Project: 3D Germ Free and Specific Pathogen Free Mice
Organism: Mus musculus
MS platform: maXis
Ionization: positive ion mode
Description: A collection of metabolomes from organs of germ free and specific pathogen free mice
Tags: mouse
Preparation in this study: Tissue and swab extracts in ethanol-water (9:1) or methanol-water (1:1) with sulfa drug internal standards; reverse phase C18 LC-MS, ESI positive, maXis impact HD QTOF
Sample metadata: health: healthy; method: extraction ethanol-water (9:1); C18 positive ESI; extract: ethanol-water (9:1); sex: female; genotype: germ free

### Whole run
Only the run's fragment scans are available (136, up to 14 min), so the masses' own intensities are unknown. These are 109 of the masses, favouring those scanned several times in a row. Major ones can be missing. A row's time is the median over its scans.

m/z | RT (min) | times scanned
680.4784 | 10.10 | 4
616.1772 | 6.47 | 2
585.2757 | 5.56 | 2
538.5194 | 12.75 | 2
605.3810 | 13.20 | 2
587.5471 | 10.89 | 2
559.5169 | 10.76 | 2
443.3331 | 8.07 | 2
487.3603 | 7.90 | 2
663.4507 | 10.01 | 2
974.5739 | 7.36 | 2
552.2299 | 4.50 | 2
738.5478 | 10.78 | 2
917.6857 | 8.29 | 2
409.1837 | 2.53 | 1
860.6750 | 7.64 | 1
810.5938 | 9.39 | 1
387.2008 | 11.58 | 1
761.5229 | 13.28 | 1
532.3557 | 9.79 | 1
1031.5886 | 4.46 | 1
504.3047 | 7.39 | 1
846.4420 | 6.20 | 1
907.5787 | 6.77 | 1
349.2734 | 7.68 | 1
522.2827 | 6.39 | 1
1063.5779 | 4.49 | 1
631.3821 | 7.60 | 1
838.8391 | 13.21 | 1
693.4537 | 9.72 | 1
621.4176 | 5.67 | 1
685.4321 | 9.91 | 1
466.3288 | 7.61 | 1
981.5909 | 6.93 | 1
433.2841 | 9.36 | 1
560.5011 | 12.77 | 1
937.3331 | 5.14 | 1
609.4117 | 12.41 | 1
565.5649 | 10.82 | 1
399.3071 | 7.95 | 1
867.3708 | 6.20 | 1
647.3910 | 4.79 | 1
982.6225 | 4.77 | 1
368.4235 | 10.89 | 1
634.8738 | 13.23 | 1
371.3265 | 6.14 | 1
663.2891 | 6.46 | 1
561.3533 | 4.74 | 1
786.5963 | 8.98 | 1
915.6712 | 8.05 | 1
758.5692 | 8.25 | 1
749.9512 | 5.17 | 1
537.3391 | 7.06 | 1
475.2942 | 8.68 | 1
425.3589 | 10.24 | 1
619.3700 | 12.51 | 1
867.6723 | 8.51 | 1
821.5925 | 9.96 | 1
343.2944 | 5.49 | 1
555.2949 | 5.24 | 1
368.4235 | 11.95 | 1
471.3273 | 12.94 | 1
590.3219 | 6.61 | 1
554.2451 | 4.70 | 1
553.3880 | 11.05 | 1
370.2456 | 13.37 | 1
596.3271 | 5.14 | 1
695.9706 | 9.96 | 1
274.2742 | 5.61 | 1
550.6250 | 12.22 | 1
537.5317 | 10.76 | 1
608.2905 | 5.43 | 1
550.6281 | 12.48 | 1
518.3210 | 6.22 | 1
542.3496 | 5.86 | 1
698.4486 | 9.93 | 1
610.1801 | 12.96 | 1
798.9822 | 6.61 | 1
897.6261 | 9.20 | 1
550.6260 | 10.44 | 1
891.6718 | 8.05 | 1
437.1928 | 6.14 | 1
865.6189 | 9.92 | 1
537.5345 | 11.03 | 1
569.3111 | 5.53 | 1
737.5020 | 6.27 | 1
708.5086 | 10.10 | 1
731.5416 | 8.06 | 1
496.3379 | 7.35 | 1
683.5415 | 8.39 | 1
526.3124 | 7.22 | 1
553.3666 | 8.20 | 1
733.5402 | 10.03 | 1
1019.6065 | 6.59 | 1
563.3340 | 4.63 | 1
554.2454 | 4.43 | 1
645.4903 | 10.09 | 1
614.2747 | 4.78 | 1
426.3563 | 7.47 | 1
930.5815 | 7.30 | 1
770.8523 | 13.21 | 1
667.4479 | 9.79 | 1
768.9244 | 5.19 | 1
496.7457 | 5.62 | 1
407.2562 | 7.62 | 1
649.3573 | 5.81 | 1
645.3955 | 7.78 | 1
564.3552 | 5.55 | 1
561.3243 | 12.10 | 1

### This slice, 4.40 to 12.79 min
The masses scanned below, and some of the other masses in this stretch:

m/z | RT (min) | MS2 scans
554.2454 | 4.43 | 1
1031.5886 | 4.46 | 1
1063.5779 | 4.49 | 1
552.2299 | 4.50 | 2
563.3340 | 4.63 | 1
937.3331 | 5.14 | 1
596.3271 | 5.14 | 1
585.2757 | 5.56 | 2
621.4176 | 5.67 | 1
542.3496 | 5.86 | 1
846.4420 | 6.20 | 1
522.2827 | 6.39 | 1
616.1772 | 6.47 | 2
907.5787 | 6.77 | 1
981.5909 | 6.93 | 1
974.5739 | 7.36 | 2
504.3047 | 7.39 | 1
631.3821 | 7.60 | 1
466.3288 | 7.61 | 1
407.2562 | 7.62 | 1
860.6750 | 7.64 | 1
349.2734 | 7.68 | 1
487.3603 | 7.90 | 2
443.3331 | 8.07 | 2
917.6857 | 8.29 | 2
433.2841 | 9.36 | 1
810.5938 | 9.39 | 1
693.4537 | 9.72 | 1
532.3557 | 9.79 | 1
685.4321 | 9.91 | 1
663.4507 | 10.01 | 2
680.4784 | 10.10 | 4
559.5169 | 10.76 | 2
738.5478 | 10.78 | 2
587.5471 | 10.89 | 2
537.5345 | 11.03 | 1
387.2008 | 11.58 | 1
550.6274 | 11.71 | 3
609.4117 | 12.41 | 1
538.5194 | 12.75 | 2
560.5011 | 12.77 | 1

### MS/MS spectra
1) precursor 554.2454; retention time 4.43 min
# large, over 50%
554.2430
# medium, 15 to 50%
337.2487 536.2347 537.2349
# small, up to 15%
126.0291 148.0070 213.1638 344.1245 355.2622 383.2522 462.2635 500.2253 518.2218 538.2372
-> Losses from the precursor: H2O to 536.2347.

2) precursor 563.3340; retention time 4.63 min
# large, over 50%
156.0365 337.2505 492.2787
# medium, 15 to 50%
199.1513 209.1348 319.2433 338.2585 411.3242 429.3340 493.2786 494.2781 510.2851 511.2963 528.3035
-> Best ion formula, uncertain: C27H51N2O8S+.
Ranked candidates for C27H47NO8S [M+NH4]+: CC(CCC(=O)NC(CO)CS(=O)(=O)O)C1CCC2C3C(O)CC4CC(O)CCC4(C)C3CC(O)C12C (15%) | something else (85%)
Peaks: 511.2963: C27H45NO6S+• | 494.2781: C23H44NO8S+ loss of C4H7N | 492.2787: C27H42NO5S+ | 429.3340: C23H45N2O5+ | 411.3242: C23H43N2O4+ | 209.1348: C13H21S+ | 199.1513: C12H23S+

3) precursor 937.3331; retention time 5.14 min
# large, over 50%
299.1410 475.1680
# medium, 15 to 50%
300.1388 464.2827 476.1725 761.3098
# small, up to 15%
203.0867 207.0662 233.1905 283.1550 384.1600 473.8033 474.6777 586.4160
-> [M+H]+ of C45H52N4O18; a weak lead is Bilirubin diglucuronide, C=CC1=C(C)C(=Cc2[nH]c(Cc3[nH]c(C=C4NC(=O)C(C)=C4C=C)c(C)c3CCC(=O)OC3OC(C(=O)O)C(O)C(O)C3O)c(CCC(=O)OC3OC(C(=O)O)C(O)C(O)C3O)c2C)NC1=O or something close to it.
Ranked candidates for C45H52N4O18 [M+H]+: Bilirubin diglucuronide, C=CC1=C(C)C(=Cc2[nH]c(Cc3[nH]c(C=C4NC(=O)C(C)=C4C=C)c(C)c3CCC(=O)OC3OC(C(=O)O)C(O)C(O)C3O)c(CCC(=O)OC3OC(C(=O)O)C(O)C(O)C3O)c2C)NC1=O (24%) | something else (76%)
Peaks: 299.1410: C20H17N3+• | 233.1905: C16H25O+ | 203.0867: C16H11+

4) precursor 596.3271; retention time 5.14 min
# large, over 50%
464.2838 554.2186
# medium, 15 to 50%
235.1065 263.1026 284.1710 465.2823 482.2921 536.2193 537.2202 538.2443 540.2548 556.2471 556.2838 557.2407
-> Losses from the precursor: C5H8O4 to 464.2838.

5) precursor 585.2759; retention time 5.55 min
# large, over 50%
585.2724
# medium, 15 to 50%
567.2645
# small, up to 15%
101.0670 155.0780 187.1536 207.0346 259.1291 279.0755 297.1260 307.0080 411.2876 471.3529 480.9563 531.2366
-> Losses from the precursor: H2O to 567.2645. Formula candidates: C29H42N2NaO9+, score 0.54. If right, neutral C29H42N2O9, [M+Na]+. Under C29H42N2NaO9+: assigned product ions: 567.2645 C29H40N2NaO8+, 307.0080 C13H7O9+.

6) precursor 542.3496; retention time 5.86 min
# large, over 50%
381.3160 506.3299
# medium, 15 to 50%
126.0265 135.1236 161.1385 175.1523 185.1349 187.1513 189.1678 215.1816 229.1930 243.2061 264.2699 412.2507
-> Best ion formula, uncertain: C29H52NO6S+. Class: Steroids and steroid derivatives.
Ranked candidates for C29H51NO6S [M+H]+: 3alpha,7alpha-dihydroxy-5beta-cholestan-26-oyl taurine, CC(CCCC(C)C1CCC2C3C(O)CC4CC(O)CCC4(C)C3CCC12C)C(=O)NCCS(=O)(=O)O (34%) | CCC1C(O)C2C3CCC(C(C)CCCC(=O)NCCS(=O)(=O)O)C3C(C)CC2C2(C)CCC(O)CC12 (8%) | CCC1C(O)C2C3CCC(C(C)CCNS(=O)(=O)C(C)(C)C(=O)O)C3(C)CCC2C2(C)CCC(O)CC12 (4%) | something else (54%)
Peaks: 506.3299: C29H48NO4S+ loss of 2 H2O | 412.2507: C22H38NO4S+ | 381.3160: C27H41O+ | 264.2699: C18H34N+ | 215.1816: C13H27S+ | 189.1678: C11H25S+ | 187.1513: C11H23S+ | 185.1349: C11H21S+ | 175.1523: C10H23S+

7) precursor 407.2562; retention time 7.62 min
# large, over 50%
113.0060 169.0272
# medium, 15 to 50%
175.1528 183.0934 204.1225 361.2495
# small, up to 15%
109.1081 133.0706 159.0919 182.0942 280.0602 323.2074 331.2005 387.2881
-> Losses from the precursor: CH2O2 to 361.2495. Small ions: 159.0919 C10H11N2+.

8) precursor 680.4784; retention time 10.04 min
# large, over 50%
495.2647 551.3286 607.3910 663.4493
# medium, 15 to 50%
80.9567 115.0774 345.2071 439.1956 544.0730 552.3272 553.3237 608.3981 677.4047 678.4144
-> Likely Tris(2,4-di-tert-butylphenyl)phosphate, CC(C)(C)c1ccc(OP(=O)(Oc2ccc(C(C)(C)C)cc2C(C)(C)C)Oc2ccc(C(C)(C)C)cc2C(C)(C)C)c(C(C)(C)C)c1 (C42H63O4P, [M+NH4]+).

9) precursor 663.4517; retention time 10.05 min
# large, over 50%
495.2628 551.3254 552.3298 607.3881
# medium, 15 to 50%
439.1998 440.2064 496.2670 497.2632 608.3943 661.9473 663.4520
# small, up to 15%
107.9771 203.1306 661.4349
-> [M+H]+ of C42H63O4P; a weak lead is Tris(2,4-di-tert-butylphenyl)phosphate, CC(C)(C)c1ccc(OP(=O)(Oc2ccc(C(C)(C)C)cc2C(C)(C)C)Oc2ccc(C(C)(C)C)cc2C(C)(C)C)c(C(C)(C)C)c1 or something close to it.
Ranked candidates for C42H63O4P [M+H]+: Tris(2,4-di-tert-butylphenyl)phosphate, CC(C)(C)c1ccc(OP(=O)(Oc2ccc(C(C)(C)C)cc2C(C)(C)C)Oc2ccc(C(C)(C)C)cc2C(C)(C)C)c(C(C)(C)C)c1 (21%) | tris(2,6-ditert-butylphenyl) phosphate, CC(C)(C)c1cccc(C(C)(C)C)c1OP(=O)(Oc1c(C(C)(C)C)cccc1C(C)(C)C)Oc1c(C(C)(C)C)cccc1C(C)(C)C (5%) | tris(2,5-ditert-butylphenyl) phosphate, CC(C)(C)c1ccc(C(C)(C)C)c(OP(=O)(Oc2cc(C(C)(C)C)ccc2C(C)(C)C)Oc2cc(C(C)(C)C)ccc2C(C)(C)C)c1 (3%) | something else (71%)
Peaks: 663.4520: C42H64O4P+ precursor | 607.3881: C38H56O4P+ loss of C4H8 | 551.3254: C34H48O4P+ | 495.2628: C30H40O4P+

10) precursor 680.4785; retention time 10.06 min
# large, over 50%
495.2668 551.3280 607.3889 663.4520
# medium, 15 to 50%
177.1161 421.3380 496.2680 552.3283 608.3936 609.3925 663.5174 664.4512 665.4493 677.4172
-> Best ion formula, uncertain: C42H67NO4P+.

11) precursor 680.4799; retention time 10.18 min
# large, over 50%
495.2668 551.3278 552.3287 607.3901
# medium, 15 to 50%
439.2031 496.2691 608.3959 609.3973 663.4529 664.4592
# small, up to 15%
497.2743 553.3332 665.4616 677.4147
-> Best ion formula, uncertain: C42H67NO4P+. Class: Organic phosphoric acids and derivatives.
Peaks: 664.4592: C42H65O4P+• | 663.4529: C42H64O4P+ loss of NH3 | 607.3901: C38H56O4P+ loss of C4H11N | 551.3278: C34H48O4P+ | 495.2668: C30H40O4P+ | 439.2031: C26H32O4P+

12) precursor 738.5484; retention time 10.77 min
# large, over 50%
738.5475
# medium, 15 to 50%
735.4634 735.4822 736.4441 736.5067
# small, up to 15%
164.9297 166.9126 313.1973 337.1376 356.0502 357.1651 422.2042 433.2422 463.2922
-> The ion is C40H77NNaO9+. Another ion of the same compound would help confirm this.

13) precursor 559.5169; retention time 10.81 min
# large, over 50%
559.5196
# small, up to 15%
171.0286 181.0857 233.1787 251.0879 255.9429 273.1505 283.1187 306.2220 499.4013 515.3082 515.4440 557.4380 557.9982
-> Best ion formula, uncertain: C34H68N2NaO2+. Another ion of the same compound would help confirm this.

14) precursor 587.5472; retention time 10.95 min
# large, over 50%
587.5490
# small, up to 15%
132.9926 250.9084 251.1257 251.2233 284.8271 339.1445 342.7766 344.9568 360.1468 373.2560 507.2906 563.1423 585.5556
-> Best ion formula, uncertain: C36H72N2NaO2+. Another ion of the same compound would help confirm this.

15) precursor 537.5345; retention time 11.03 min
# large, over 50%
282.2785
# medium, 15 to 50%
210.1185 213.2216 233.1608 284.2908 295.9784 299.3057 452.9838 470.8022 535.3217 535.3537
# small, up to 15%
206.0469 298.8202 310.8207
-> Best ion formula, uncertain: C34H69N2O2+. Some main peaks are unassigned, so the spectrum may be mixed.

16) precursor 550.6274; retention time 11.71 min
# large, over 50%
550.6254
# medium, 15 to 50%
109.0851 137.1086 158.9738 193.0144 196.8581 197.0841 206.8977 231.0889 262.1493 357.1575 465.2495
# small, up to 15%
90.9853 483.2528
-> Best ion formula, uncertain: C38H80N+. This scan alone may not settle the call. Some main peaks are unassigned, so the spectrum may be mixed.

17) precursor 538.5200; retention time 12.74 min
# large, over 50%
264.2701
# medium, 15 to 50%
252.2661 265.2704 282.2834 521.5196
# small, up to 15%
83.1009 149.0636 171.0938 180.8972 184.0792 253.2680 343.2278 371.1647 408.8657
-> Likely the lipid Cer 34:1;O2 (C34H67NO3, [M+H]+). Some main peaks are unassigned, so the spectrum may be mixed.

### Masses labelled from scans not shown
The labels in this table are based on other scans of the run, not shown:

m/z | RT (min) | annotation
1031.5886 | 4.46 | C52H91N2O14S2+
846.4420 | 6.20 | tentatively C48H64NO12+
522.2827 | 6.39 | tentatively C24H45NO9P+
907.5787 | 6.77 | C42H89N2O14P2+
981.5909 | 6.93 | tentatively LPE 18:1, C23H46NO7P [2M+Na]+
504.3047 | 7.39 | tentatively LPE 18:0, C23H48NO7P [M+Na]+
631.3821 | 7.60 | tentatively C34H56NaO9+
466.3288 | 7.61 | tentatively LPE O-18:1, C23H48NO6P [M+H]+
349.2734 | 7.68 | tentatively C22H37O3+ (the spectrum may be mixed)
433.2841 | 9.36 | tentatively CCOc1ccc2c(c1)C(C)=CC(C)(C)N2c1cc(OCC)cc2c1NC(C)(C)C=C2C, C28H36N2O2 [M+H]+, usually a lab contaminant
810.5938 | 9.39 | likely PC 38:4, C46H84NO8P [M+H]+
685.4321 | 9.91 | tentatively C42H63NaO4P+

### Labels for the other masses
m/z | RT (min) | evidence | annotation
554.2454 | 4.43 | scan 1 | no label
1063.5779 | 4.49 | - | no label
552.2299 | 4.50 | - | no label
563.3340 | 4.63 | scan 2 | tentatively C27H51N2O8S+
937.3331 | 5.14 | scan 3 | tentatively Bilirubin diglucuronide or an isomer, C45H52N4O18 [M+H]+
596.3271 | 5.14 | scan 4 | no label
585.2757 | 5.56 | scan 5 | no label
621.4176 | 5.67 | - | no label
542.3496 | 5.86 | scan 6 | tentatively C29H52NO6S+
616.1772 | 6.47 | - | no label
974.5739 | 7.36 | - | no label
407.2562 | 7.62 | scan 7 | no label
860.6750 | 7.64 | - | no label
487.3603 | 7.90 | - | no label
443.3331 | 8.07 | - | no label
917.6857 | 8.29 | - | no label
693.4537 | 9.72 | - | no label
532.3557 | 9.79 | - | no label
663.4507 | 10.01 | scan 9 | tentatively Tris(2,4-di-tert-butylphenyl)phosphate or an isomer, C42H63O4P [M+H]+, usually a lab contaminant
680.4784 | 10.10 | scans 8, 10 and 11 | likely Tris(2,4-di-tert-butylphenyl)phosphate, C42H63O4P [M+NH4]+, usually a lab contaminant
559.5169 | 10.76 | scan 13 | tentatively C34H68N2NaO2+
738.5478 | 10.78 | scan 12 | probably C40H77NNaO9+
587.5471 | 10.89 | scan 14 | tentatively C36H72N2NaO2+
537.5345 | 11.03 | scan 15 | tentatively C34H69N2O2+ (the spectrum may be mixed)
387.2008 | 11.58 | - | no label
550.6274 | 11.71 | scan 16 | tentatively C38H80N+ (the spectrum may be mixed)
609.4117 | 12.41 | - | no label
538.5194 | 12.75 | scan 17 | likely Cer 34:1;O2, C34H67NO3 [M+H]+ (the spectrum may be mixed)
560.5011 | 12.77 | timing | probably [M+Na]+ of the molecule that gives 538.5194 (likely Cer 34:1;O2)

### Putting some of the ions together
- At 12.75 min, 2 masses probably come from one molecule, likely Cer 34:1;O2 (C34H67NO3): 538.5194 [M+H]+ and 560.5011 [M+Na]+.